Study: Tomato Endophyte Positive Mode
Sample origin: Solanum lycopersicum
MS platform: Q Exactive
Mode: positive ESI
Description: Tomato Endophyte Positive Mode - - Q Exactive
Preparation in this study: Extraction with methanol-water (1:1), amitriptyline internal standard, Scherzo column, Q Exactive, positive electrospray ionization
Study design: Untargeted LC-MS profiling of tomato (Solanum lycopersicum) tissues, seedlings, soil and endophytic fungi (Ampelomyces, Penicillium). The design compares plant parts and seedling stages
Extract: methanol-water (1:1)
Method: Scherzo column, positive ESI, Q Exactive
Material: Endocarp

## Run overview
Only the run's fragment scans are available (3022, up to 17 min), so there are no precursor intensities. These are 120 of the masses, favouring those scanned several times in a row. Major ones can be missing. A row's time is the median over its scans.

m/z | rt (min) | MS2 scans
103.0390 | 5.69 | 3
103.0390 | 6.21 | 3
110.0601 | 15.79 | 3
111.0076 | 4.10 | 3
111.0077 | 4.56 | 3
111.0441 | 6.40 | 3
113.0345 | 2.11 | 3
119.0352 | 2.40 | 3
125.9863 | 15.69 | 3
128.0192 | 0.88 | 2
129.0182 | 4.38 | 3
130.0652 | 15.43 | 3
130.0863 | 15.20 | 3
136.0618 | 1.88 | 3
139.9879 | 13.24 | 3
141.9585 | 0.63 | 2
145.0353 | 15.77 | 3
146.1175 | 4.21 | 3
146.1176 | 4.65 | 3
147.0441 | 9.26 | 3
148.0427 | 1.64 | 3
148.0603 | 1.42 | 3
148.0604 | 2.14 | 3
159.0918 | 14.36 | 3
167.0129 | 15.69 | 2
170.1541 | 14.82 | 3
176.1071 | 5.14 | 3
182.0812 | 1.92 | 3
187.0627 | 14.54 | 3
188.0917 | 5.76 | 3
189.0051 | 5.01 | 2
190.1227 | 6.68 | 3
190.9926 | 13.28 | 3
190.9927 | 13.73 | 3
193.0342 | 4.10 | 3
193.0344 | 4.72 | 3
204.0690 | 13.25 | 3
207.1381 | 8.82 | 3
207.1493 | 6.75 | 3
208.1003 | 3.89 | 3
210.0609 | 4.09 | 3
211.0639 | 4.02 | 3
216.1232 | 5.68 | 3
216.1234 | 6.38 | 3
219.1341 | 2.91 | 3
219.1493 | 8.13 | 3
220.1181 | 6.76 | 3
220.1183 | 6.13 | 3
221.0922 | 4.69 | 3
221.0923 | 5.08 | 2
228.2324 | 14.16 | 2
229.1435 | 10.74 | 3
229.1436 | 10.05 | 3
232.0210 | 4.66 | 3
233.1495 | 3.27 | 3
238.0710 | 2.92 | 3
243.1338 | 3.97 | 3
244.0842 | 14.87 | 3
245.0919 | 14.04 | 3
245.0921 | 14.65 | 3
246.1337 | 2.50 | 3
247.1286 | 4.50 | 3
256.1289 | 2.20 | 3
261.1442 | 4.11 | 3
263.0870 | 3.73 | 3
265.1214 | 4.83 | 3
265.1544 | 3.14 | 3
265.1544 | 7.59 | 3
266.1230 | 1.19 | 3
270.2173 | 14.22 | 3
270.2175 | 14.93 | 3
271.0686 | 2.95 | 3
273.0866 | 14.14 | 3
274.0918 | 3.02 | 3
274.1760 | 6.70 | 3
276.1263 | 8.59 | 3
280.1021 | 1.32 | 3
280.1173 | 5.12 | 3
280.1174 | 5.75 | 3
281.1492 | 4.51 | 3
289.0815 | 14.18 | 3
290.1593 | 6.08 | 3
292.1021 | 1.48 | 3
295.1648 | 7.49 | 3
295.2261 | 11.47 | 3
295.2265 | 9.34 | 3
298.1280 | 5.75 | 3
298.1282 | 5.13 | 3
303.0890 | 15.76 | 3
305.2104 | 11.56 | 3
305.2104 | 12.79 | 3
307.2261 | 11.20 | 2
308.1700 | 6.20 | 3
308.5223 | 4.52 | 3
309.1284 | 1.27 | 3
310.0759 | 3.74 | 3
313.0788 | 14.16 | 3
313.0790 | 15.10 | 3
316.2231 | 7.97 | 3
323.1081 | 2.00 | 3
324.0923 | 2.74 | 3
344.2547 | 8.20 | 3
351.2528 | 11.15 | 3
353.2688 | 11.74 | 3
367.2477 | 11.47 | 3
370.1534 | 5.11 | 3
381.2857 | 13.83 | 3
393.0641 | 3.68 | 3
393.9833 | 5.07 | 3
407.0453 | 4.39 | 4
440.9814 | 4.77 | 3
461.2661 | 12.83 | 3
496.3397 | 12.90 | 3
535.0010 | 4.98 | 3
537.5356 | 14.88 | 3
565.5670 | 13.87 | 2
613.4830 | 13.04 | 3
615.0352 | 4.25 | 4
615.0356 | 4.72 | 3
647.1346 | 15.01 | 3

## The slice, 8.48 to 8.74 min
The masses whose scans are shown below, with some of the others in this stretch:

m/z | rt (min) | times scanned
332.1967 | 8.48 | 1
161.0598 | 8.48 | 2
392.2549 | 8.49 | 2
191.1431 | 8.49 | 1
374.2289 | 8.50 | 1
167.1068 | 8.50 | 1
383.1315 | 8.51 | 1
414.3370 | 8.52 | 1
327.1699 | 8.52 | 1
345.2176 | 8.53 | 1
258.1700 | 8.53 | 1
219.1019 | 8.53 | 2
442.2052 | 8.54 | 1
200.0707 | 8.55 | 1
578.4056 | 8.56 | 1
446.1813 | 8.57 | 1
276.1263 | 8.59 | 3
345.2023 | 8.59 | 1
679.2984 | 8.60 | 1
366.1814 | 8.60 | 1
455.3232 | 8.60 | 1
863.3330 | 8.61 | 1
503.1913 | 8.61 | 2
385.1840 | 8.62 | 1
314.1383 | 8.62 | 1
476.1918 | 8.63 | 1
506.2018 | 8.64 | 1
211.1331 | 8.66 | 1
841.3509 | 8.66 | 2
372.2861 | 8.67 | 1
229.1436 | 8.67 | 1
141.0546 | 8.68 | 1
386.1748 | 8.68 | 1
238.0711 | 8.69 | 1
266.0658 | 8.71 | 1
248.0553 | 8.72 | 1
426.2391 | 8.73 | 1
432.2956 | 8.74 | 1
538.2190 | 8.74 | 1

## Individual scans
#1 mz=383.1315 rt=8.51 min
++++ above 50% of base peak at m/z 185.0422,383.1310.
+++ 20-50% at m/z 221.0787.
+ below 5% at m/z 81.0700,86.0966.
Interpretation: Likely formula C16H24O9 ([M+Na]+, ion C16H24NaO9+). Estimated probability 0.99.
Assigned peaks:
  185.0422: C6H10NaO5+ loss of C10H14O4
  221.0787: C10H14NaO4+ loss of C6H10O5
  383.1310: C16H24NaO9+ precursor

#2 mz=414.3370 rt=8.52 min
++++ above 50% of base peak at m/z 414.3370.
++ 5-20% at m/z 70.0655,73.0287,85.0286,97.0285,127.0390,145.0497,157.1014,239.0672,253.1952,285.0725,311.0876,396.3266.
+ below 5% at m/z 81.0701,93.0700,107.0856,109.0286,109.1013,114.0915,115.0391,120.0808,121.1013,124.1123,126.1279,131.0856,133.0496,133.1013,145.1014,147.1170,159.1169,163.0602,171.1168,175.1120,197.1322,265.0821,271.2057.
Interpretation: Level 4: C27H43NO2 | [M+H]+.
Assigned peaks:
  70.0655: C4H8N+
  73.0287: C3H5O2+
  81.0701: C6H9+
  85.0286: C4H5O2+
  93.0700: C7H9+
  97.0285: C5H5O2+
  107.0856: C8H11+
  109.0286: C6H5O2+
  109.1013: C8H13+
  114.0915: C6H12NO+
  120.0808: C8H10N+
  121.1013: C9H13+
  124.1123: C8H14N+
  126.1279: C8H16N+
  131.0856: C10H11+
  133.1013: C10H13+
  145.1014: C11H13+
  147.1170: C11H15+
  157.1014: C12H13+
  159.1169: C12H15+
  171.1168: C13H15+
  175.1120: C12H15O+
  197.1322: C15H17+
  253.1952: C19H25+ loss of C8H19NO2
  271.2057: C19H27O+ loss of C8H17NO
  396.3266: C27H42NO+ loss of H2O
  414.3370: C27H44NO2+ precursor

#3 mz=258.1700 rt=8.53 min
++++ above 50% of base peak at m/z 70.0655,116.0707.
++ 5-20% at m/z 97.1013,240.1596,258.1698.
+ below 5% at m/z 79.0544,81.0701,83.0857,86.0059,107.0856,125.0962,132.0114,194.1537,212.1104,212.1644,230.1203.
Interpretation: Likely formula C13H23NO4 ([M+H]+, ion C13H24NO4+). Estimated probability 0.81. Likely class: Carboxylic acids and derivatives.
Chance of each structure for C13H23NO4 [M+H]+:
  CCCCCC(O)CC(=O)N1CCCC1C(=O)O (in silico), p=15%
  something else, p=85%
Assigned peaks:
  70.0655: C4H8N+ loss of C9H16O4
  97.1013: C7H13+ loss of C6H11NO4
  116.0707: C5H10NO2+ loss of C8H14O2
  212.1644: C12H22NO2+ loss of CH2O2
  240.1596: C13H22NO3+ loss of H2O
  258.1698: C13H24NO4+ precursor

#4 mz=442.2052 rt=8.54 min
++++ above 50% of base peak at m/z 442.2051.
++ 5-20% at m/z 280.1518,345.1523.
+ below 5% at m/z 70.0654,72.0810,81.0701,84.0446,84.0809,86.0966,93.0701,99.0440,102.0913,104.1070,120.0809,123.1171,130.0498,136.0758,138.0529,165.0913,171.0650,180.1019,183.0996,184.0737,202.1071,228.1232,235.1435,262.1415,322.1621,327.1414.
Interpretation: Likely formula C19H33NO9 ([M+Na]+, ion C19H33NNaO9+). Estimated probability 0.94. Likely class: Fatty Acyls.
Assigned peaks:
  70.0654: C4H8N+
  81.0701: C6H9+
  84.0809: C5H10N+
  86.0966: C5H12N+
  99.0440: C5H7O2+
  102.0913: C5H12NO+
  104.1070: C5H14NO+
  120.0809: C8H10N+
  123.1171: C9H15+
  130.0498: C5H8NO3+
  136.0758: C8H10NO+
  138.0529: C5H9NNaO2+
  165.0913: C10H13O2+
  183.0996: C8H16NaO3+
  202.1071: C9H16NO4+
  228.1232: C11H18NO4+
  262.1415: C13H21NNaO3+ loss of C6H12O6
  280.1518: C13H23NNaO4+ loss of C6H10O5
  327.1414: C14H24NaO7+ loss of C5H9NO2
  345.1523: C14H26NaO8+ loss of C5H7NO
  442.2051: C19H33NNaO9+ precursor

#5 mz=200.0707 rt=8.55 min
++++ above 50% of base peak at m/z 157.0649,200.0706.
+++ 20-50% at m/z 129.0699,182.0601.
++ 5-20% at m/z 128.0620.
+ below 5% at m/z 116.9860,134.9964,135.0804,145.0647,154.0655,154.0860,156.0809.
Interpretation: Ion formula C12H10NO2+; adduct and structure open. Possibly formed in the source. Estimated probability 1.00.
Assigned peaks:
  129.0699: C10H9+ loss of C2HNO2
  157.0649: C11H9O+ loss of HNCO
  182.0601: C12H8NO+ loss of H2O
  200.0706: C12H10NO2+ precursor

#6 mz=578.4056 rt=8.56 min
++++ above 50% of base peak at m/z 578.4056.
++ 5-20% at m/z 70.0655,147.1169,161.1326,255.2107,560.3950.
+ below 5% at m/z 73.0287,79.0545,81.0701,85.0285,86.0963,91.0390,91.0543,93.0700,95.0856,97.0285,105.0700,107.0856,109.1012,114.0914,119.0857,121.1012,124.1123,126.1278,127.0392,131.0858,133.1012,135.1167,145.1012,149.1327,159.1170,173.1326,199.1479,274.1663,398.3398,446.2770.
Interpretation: Ion formula C33H56NO7+; adduct and structure open. Estimated probability 1.00. Likely class: Steroids and steroid derivatives.
Assigned peaks:
  70.0655: C4H8N+
  73.0287: C3H5O2+
  79.0545: C6H7+
  81.0701: C6H9+
  85.0285: C4H5O2+
  86.0963: C5H12N+
  91.0390: C3H7O3+
  91.0543: C7H7+
  93.0700: C7H9+
  95.0856: C7H11+
  97.0285: C5H5O2+
  105.0700: C8H9+
  107.0856: C8H11+
  109.1012: C8H13+
  114.0914: C6H12NO+
  119.0857: C9H11+
  121.1012: C9H13+
  124.1123: C8H14N+
  126.1278: C8H16N+
  127.0392: C6H7O3+
  131.0858: C10H11+
  133.1012: C10H13+
  135.1167: C10H15+
  145.1012: C11H13+
  147.1169: C11H15+
  149.1327: C11H17+
  159.1170: C12H15+
  161.1326: C12H17+
  173.1326: C13H17+
  199.1479: C15H19+
  255.2107: C19H27+
  274.1663: C13H24NO5+
  560.3950: C33H54NO6+ loss of H2O
  578.4056: C33H56NO7+ precursor

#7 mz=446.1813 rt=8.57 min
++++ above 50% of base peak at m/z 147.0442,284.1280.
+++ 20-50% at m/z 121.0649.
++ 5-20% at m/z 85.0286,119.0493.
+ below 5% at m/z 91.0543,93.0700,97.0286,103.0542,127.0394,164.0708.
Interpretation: Ion formula C23H28NO8+; adduct and structure open. Estimated probability 1.00. Likely class: Organooxygen compounds.
Assigned peaks:
  85.0286: C4H5O2+
  119.0493: C8H7O+
  121.0649: C8H9O+
  147.0442: C9H7O2+
  284.1280: C17H18NO3+ loss of C6H10O5

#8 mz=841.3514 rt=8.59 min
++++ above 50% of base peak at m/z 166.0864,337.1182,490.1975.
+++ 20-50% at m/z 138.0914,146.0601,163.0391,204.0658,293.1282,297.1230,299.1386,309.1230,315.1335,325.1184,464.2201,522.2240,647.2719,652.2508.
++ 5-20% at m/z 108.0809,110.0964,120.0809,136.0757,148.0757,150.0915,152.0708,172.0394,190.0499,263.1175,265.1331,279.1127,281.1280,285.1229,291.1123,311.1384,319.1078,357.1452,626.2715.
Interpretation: Tentatively COC(=O)C1C(=O)c2c([nH]c(Cc3[nH]c(C=O)c(C)c3CCOC3OC(CO)C(O)C(O)C3O)c2C)C1c1[nH]c(CC2NC(=O)C(C(O)CO)=C2C)c(C)c1CCC(=O)O or a related isomer (C41H52N4O15, [M+H]+). Estimated probability 0.55. Likely class: Tetrapyrroles and derivatives.
Assigned peaks:
  108.0809: C7H10N+
  110.0964: C7H12N+
  120.0809: C8H10N+
  136.0757: C8H10NO+
  138.0914: C8H12NO+
  146.0601: C9H8NO+
  148.0757: C9H10NO+
  150.0915: C9H12NO+
  152.0708: C8H10NO2+
  163.0391: C9H7O3+
  166.0864: C9H12NO2+
  172.0394: C10H6NO2+
  190.0499: C10H8NO3+
  204.0658: C11H10NO3+
  263.1175: C17H15N2O+
  265.1331: C17H17N2O+
  279.1127: C17H15N2O2+
  281.1280: C17H17N2O2+
  285.1229: C16H17N2O3+
  291.1123: C18H15N2O2+
  293.1282: C18H17N2O2+
  297.1230: C17H17N2O3+
  299.1386: C17H19N2O3+
  309.1230: C18H17N2O3+
  311.1384: C18H19N2O3+
  315.1335: C17H19N2O4+
  319.1078: C19H15N2O3+
  325.1184: C18H17N2O4+
  337.1182: C19H17N2O4+
  357.1452: C19H21N2O5+
  490.1975: C27H28N3O6+
  522.2240: C28H32N3O7+
  626.2715: C32H40N3O10+
  652.2508: C33H38N3O11+ loss of C8H15NO4

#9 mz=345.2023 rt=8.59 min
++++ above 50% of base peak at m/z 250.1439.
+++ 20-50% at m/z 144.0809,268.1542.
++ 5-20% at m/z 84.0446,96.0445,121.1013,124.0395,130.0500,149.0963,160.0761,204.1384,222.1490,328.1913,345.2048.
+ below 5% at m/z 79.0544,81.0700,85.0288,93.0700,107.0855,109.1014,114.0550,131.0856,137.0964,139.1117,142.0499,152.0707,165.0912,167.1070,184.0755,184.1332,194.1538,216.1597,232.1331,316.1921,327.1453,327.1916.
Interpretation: Likely formula C16H28N2O6 ([M+H]+, ion C16H29N2O6+). Estimated probability 0.74. Likely class: Carboxylic acids and derivatives.
Assigned peaks:
  84.0446: C4H6NO+
  93.0700: C7H9+
  96.0445: C5H6NO+
  121.1013: C9H13+
  124.0395: C6H6NO2+
  130.0500: C5H8NO3+
  144.0809: C10H10N+
  149.0963: C10H13O+ loss of C6H16N2O5
  160.0761: C10H10NO+
  167.1070: C10H15O2+ loss of C6H14N2O4
  204.1384: C13H18NO+
  216.1597: C11H22NO3+ loss of C5H7NO3
  222.1490: C13H20NO2+ loss of C3H9NO4
  250.1439: C14H20NO3+
  268.1542: C14H22NO4+ loss of C2H7NO2
  345.2048: C16H29N2O6+ precursor

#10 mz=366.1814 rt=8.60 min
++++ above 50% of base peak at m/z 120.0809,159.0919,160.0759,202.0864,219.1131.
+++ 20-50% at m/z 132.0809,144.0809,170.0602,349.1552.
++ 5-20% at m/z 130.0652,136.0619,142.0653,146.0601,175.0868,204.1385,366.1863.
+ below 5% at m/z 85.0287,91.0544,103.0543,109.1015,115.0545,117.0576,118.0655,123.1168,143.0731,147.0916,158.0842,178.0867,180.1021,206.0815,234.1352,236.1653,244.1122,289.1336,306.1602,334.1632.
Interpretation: Level 3: related to the [M+H]+ ion of Trp-Phe, NC(Cc1c[nH]c2ccccc12)C(=O)NC(Cc1ccccc1)C(=O)O, with +CH2 (+14.0157 Da). 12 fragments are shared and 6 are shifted. That gives C21H23N3O3 ([M+H]+). Treat the relationship as a lead only.
Assigned peaks:
  103.0543: C8H7+
  115.0545: C9H7+
  118.0655: C8H8N+
  120.0809: C8H10N+
  130.0652: C9H8N+
  132.0809: C9H10N+
  142.0653: C10H8N+
  144.0809: C10H10N+
  146.0601: C9H8NO+
  159.0919: C10H11N2+
  160.0759: C10H10NO+
  170.0602: C11H8NO+ loss of C10H16N2O2
  175.0868: C10H11N2O+ loss of C11H13NO2
  180.1021: C10H14NO2+ loss of C11H10N2O
  202.0864: C12H12NO2+ loss of C9H12N2O
  206.0815: C11H12NO3+ loss of C10H12N2
  244.1122: C18H14N+ loss of C3H10N2O3
  289.1336: C19H17N2O+ loss of C2H7NO2
  349.1552: C21H21N2O3+ loss of NH3

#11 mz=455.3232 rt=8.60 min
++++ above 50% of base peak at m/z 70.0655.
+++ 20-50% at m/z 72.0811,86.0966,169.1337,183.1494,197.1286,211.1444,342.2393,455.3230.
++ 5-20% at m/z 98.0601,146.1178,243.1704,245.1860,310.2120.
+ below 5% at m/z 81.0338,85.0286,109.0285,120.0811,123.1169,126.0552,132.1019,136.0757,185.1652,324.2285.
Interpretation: Likely formula C23H42N4O5 ([M+H]+, ion C23H43N4O5+). Estimated probability 1.00. Likely class: Polypeptides.
Assigned peaks:
  70.0655: C4H8N+
  72.0811: C4H10N+
  86.0966: C5H12N+
  98.0601: C5H8NO+
  146.1178: C7H16NO2+
  169.1337: C9H17N2O+
  183.1494: C10H19N2O+
  197.1286: C10H17N2O2+
  211.1444: C11H19N2O2+
  243.1704: C12H23N2O3+
  245.1860: C12H25N2O3+
  310.2120: C16H28N3O3+ loss of C7H15NO2
  342.2393: C17H32N3O4+ loss of C6H11NO
  455.3230: C23H43N4O5+ precursor

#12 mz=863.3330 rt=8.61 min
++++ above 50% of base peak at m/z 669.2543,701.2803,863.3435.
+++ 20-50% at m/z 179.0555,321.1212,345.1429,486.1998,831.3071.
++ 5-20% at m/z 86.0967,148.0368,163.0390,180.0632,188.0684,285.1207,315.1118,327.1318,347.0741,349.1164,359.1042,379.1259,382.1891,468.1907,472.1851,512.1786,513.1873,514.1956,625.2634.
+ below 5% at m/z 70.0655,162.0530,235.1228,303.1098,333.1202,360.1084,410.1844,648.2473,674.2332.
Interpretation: Elutes with scan 8, and the two masses fit one molecule, C41H52N4O15, as [M+H]+ there and [M+Na]+ here. That would make the ion C41H52N4NaO15+.
Chance of each structure for C41H52N4O15 [M+Na]+:
  COC(=O)C1C(=O)c2c([nH]c(Cc3[nH]c(C=O)c(C)c3CCOC3OC(CO)C(O)C(O)C3O)c2C)C1c1[nH]c(CC2NC(=O)C(C(O)CO)=C2C)c(C)c1CCC(=O)O, p=20%
  COC(=O)C1C(=O)c2c([nH]c(Cc3[nH]c(C=O)c(C)c3CCO)c2C)C1c1[nH]c(CC2NC(=O)C(C(O)CO)=C2C)c(C)c1CCC(=O)OC1OC(CO)C(O)C(O)C1O (in silico), p=6%
  something else, p=74%
Assigned peaks:
  70.0655: C4H8N+
  86.0967: C5H12N+
  148.0368: C6H7NNaO2+
  162.0530: C7H9NNaO2+
  163.0390: C9H7O3+
  180.0632: C7H11NNaO3+
  188.0684: C9H11NNaO2+
  321.1212: C17H18N2NaO3+
  327.1318: C16H20N2NaO4+
  345.1429: C16H22N2NaO5+
  349.1164: C18H18N2NaO4+
  382.1891: C23H25N3NaO+
  486.1998: C26H29N3NaO5+
  831.3071: C40H48N4NaO14+ loss of CH4O

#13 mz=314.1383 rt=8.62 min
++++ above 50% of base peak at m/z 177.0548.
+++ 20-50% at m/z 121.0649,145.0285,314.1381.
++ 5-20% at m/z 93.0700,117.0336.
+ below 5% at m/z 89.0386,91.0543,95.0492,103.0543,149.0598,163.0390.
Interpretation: [M+H]+, C18H19NO4, COc1cc(C=CC(=O)NCCc2ccc(O)cc2)ccc1O, feruloyltyramine [level 2]. Class: Benzenoids / Phenols.
Assigned peaks:
  91.0543: C7H7+ benzyl/tropylium
  93.0700: C7H9+
  103.0543: C8H7+
  117.0336: C8H5O+ loss of C10H15NO3
  121.0649: C8H9O+ from *CCc1ccc(O)cc1
  145.0285: C9H5O2+ loss of C9H15NO2
  149.0598: C9H9O2+ from *C=Cc1ccc(O)c(OC)c1
  177.0548: C10H9O3+ feruloyl acylium
  314.1381: C18H20NO4+ precursor

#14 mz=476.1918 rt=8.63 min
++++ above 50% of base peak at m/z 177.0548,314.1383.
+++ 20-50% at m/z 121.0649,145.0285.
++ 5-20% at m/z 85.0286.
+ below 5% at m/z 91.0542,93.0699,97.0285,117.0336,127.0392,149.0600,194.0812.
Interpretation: Ion formula C24H30NO9+; adduct and structure open. Estimated probability 1.00. Likely class: Organooxygen compounds.
Assigned peaks:
  85.0286: C4H5O2+
  117.0336: C8H5O+
  121.0649: C8H9O+
  145.0285: C9H5O2+
  177.0548: C10H9O3+
  314.1383: C18H20NO4+ loss of C6H10O5

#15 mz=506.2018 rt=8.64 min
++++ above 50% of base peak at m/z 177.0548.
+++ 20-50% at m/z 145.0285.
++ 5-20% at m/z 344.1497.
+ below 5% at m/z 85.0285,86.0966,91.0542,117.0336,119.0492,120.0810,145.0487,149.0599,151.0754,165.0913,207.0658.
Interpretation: Likely formula C25H31NO10 ([M+H]+, ion C25H32NO10+). Estimated probability 0.97. Likely class: Organooxygen compounds.
Chance of each structure for C25H31NO10 [M+H]+:
  Cimicifugamide, COc1cc(CCNC(=O)C=Cc2ccc(OC3OC(CO)C(O)C(O)C3O)c(OC)c2)ccc1O, p=28%
  COc1cc(C=CC(=O)NCCc2ccc(OC3OC(CO)C(O)C(O)C3O)c(OC)c2)ccc1O (in silico), p=13%
  something else, p=59%
Assigned peaks:
  86.0966: C5H12N+
  117.0336: C8H5O+
  145.0285: C9H5O2+
  177.0548: C10H9O3+
  344.1497: C19H22NO5+ loss of C6H10O5

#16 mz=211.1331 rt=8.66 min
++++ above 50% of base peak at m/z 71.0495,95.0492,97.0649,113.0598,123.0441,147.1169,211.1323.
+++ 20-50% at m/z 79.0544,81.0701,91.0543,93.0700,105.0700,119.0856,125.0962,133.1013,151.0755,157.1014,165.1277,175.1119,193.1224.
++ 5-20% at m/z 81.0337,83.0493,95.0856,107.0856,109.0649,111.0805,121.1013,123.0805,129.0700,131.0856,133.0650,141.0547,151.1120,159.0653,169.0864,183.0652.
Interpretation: Ion formula C12H19O3+; adduct and structure open. Estimated probability 1.00.
Assigned peaks:
  71.0495: C4H7O+ loss of C8H12O2
  79.0544: C6H7+ loss of C6H12O3
  81.0337: C5H5O+ loss of C7H14O2
  81.0701: C6H9+ loss of C6H10O3
  83.0493: C5H7O+ loss of C7H12O2
  91.0543: C7H7+ loss of C5H12O3
  93.0700: C7H9+ loss of C5H10O3
  95.0492: C6H7O+ loss of C6H12O2
  95.0856: C7H11+ loss of C5H8O3
  97.0649: C6H9O+ loss of C6H10O2
  105.0700: C8H9+ loss of C4H10O3
  107.0856: C8H11+ loss of C4H8O3
  109.0649: C7H9O+ loss of C5H10O2
  111.0805: C7H11O+ loss of C5H8O2
  113.0598: C6H9O2+ loss of C6H10O
  119.0856: C9H11+ loss of C3H8O3
  121.1013: C9H13+ loss of C3H6O3
  123.0441: C7H7O2+ loss of C5H12O
  123.0805: C8H11O+ loss of C4H8O2
  125.0962: C8H13O+ loss of C4H6O2
  129.0700: C10H9+
  131.0856: C10H11+
  133.0650: C9H9O+
  133.1013: C10H13+ loss of C2H6O3
  141.0547: C7H9O3+ loss of C5H10
  147.1169: C11H15+ loss of CH2O2 + H2O
  151.0755: C9H11O2+ loss of C3H8O
  151.1120: C10H15O+ loss of C2H4O2
  157.1014: C12H13+ loss of 3 H2O
  165.1277: C11H17O+ loss of CH2O2
  169.0864: C9H13O3+ loss of C3H6
  175.1119: C12H15O+ loss of 2 H2O
  193.1224: C12H17O2+ loss of H2O
  211.1323: C12H19O3+ precursor

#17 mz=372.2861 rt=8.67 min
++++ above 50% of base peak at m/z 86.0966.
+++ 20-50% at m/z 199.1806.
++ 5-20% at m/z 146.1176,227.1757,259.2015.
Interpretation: Likely formula C19H37N3O4 ([M+H]+, ion C19H38N3O4+). Estimated probability 0.99.
Assigned peaks:
  86.0966: C5H12N+
  146.1176: C7H16NO2+
  199.1806: C11H23N2O+ loss of C8H15NO3
  227.1757: C12H23N2O2+ loss of C7H15NO2
  259.2015: C13H27N2O3+ loss of C6H11NO

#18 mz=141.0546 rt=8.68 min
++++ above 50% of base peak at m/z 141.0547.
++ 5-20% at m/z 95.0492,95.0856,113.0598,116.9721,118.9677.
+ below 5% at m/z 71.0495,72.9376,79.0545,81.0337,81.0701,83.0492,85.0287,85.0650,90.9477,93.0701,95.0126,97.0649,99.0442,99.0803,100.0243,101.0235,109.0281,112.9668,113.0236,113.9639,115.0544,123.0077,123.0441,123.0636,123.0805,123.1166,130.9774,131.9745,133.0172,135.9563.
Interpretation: Likely formula C7H8O3 ([M+H]+, ion C7H9O3+). Estimated probability 0.74.
Assigned peaks:
  71.0495: C4H7O+ loss of C3H2O2
  79.0545: C6H7+ loss of CH2O3
  81.0337: C5H5O+ loss of C2H4O2
  85.0650: C5H9O+ loss of C2O2
  95.0126: C5H3O2+ loss of C2H6O
  95.0492: C6H7O+ loss of CH2O2
  97.0649: C6H9O+ loss of CO2
  99.0442: C5H7O2+ loss of C2H2O
  101.0235: C4H5O3+ loss of C3H4
  113.0236: C5H5O3+ loss of C2H4
  113.0598: C6H9O2+ loss of CO
  123.0441: C7H7O2+ loss of H2O
  141.0547: C7H9O3+ precursor

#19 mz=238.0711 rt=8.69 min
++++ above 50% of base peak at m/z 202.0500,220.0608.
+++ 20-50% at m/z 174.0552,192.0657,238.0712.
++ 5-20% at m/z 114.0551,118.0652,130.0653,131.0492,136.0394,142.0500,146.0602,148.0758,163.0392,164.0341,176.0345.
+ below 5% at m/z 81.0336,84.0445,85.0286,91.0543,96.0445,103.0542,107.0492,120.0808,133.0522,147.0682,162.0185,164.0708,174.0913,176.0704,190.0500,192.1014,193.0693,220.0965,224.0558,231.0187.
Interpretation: Ion formula C11H12NO5+; adduct and structure open. Estimated probability 1.00.
Assigned peaks:
  84.0445: C4H6NO+ loss of C7H6O4
  114.0551: C5H8NO2+ loss of C6H4O3
  118.0652: C8H8N+ loss of C3H4O5
  130.0653: C9H8N+ loss of C2H4O5
  131.0492: C9H7O+ loss of C2H5NO4
  136.0394: C7H6NO2+ loss of C4H6O3
  142.0500: C6H8NO3+ loss of C5H4O2
  146.0602: C9H8NO+ loss of C2H4O4
  148.0758: C9H10NO+ loss of C2H2O4
  163.0392: C9H7O3+ loss of C2H5NO2
  164.0341: C8H6NO3+ loss of C3H6O2
  174.0552: C10H8NO2+ loss of CH2O2 + H2O
  176.0345: C9H6NO3+ loss of C2H6O2
  192.0657: C10H10NO3+ loss of CH2O2
  202.0500: C11H8NO3+ loss of 2 H2O
  220.0608: C11H10NO4+ loss of H2O
  238.0712: C11H12NO5+ precursor

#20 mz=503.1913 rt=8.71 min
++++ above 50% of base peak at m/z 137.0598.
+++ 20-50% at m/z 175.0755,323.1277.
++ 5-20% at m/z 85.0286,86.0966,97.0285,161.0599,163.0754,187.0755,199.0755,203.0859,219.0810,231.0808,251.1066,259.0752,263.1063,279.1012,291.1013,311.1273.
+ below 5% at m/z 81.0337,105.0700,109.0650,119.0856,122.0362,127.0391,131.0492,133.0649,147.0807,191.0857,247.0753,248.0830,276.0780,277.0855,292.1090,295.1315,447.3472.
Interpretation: Ion formula C26H31O10+; adduct and structure open. Estimated probability 1.00.
Assigned peaks:
  85.0286: C4H5O2+
  97.0285: C5H5O2+
  127.0391: C6H7O3+
  131.0492: C9H7O+
  137.0598: C8H9O2+
  161.0599: C10H9O2+
  163.0754: C10H11O2+
  175.0755: C11H11O2+
  187.0755: C12H11O2+
  199.0755: C13H11O2+
  203.0859: C16H11+
  219.0810: C16H11O+
  231.0808: C17H11O+
  251.1066: C17H15O2+
  259.0752: C18H11O2+
  263.1063: C18H15O2+
  279.1012: C18H15O3+
  291.1013: C19H15O3+
  311.1273: C19H19O4+ loss of C7H12O6
  323.1277: C20H19O4+ loss of C6H12O6

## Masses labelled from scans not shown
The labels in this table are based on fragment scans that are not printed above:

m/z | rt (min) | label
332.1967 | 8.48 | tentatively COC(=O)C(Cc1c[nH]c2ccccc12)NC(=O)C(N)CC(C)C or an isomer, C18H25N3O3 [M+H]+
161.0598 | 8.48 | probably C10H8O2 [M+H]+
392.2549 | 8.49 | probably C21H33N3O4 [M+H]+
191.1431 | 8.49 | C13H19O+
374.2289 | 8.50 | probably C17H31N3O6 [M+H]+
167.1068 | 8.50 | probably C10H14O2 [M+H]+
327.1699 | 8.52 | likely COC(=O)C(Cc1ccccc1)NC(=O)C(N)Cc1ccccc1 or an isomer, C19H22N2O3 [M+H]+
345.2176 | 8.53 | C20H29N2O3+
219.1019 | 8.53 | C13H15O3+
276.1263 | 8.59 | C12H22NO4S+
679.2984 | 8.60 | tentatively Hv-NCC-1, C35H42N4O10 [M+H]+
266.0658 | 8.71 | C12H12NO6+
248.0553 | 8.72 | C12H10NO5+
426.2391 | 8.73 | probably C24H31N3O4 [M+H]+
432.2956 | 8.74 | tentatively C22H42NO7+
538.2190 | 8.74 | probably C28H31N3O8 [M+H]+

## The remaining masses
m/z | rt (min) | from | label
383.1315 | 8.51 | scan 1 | probably C16H24O9 [M+Na]+
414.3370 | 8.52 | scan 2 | probably C27H43NO2 [M+H]+
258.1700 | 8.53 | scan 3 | probably C13H23NO4 [M+H]+
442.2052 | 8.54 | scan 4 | probably C19H33NO9 [M+Na]+
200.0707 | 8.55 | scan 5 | C12H10NO2+
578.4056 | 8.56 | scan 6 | C33H56NO7+
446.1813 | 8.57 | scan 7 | C23H28NO8+
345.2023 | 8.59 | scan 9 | probably C16H28N2O6 [M+H]+
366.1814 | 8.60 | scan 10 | probably C21H23N3O3 [M+H]+
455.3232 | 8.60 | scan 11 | probably C23H42N4O5 [M+H]+
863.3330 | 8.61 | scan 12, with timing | probably [M+Na]+ of the molecule that gives 841.3509 (C41H52N4O15)
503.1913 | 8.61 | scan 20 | C26H31O10+
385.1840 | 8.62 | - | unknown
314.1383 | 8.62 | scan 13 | putatively feruloyltyramine, C18H19NO4 [M+H]+
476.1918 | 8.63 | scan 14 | C24H30NO9+
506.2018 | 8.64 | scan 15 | probably C25H31NO10 [M+H]+
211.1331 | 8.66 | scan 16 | C12H19O3+
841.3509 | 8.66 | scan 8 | tentatively COC(=O)C1C(=O)c2c([nH]c(Cc3[nH]c(C=O)c(C)c3CCOC3OC(CO)C(O)C(O)C3O)c2C)C1c1[nH]c(CC2NC(=O)C(C(O)CO)=C2C)c(C)c1CCC(=O)O or an isomer, C41H52N4O15 [M+H]+
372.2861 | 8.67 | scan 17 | probably C19H37N3O4 [M+H]+
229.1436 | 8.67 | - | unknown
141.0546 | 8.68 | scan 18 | probably C7H8O3 [M+H]+
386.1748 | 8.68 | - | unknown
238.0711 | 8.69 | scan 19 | C11H12NO5+

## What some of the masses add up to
- At 8.66 min, 2 masses probably come from one molecule, tentatively COC(=O)C1C(=O)c2c([nH]c(Cc3[nH]c(C=O)c(C)c3CCOC3OC(CO)C(O)C(O)C3O)c2C)C1c1[nH]c(CC2NC(=O)C(C(O)CO)=C2C)c(C)c1CCC(=O)O or an isomer (C41H52N4O15): 841.3509 [M+H]+ and 863.3330 [M+Na]+.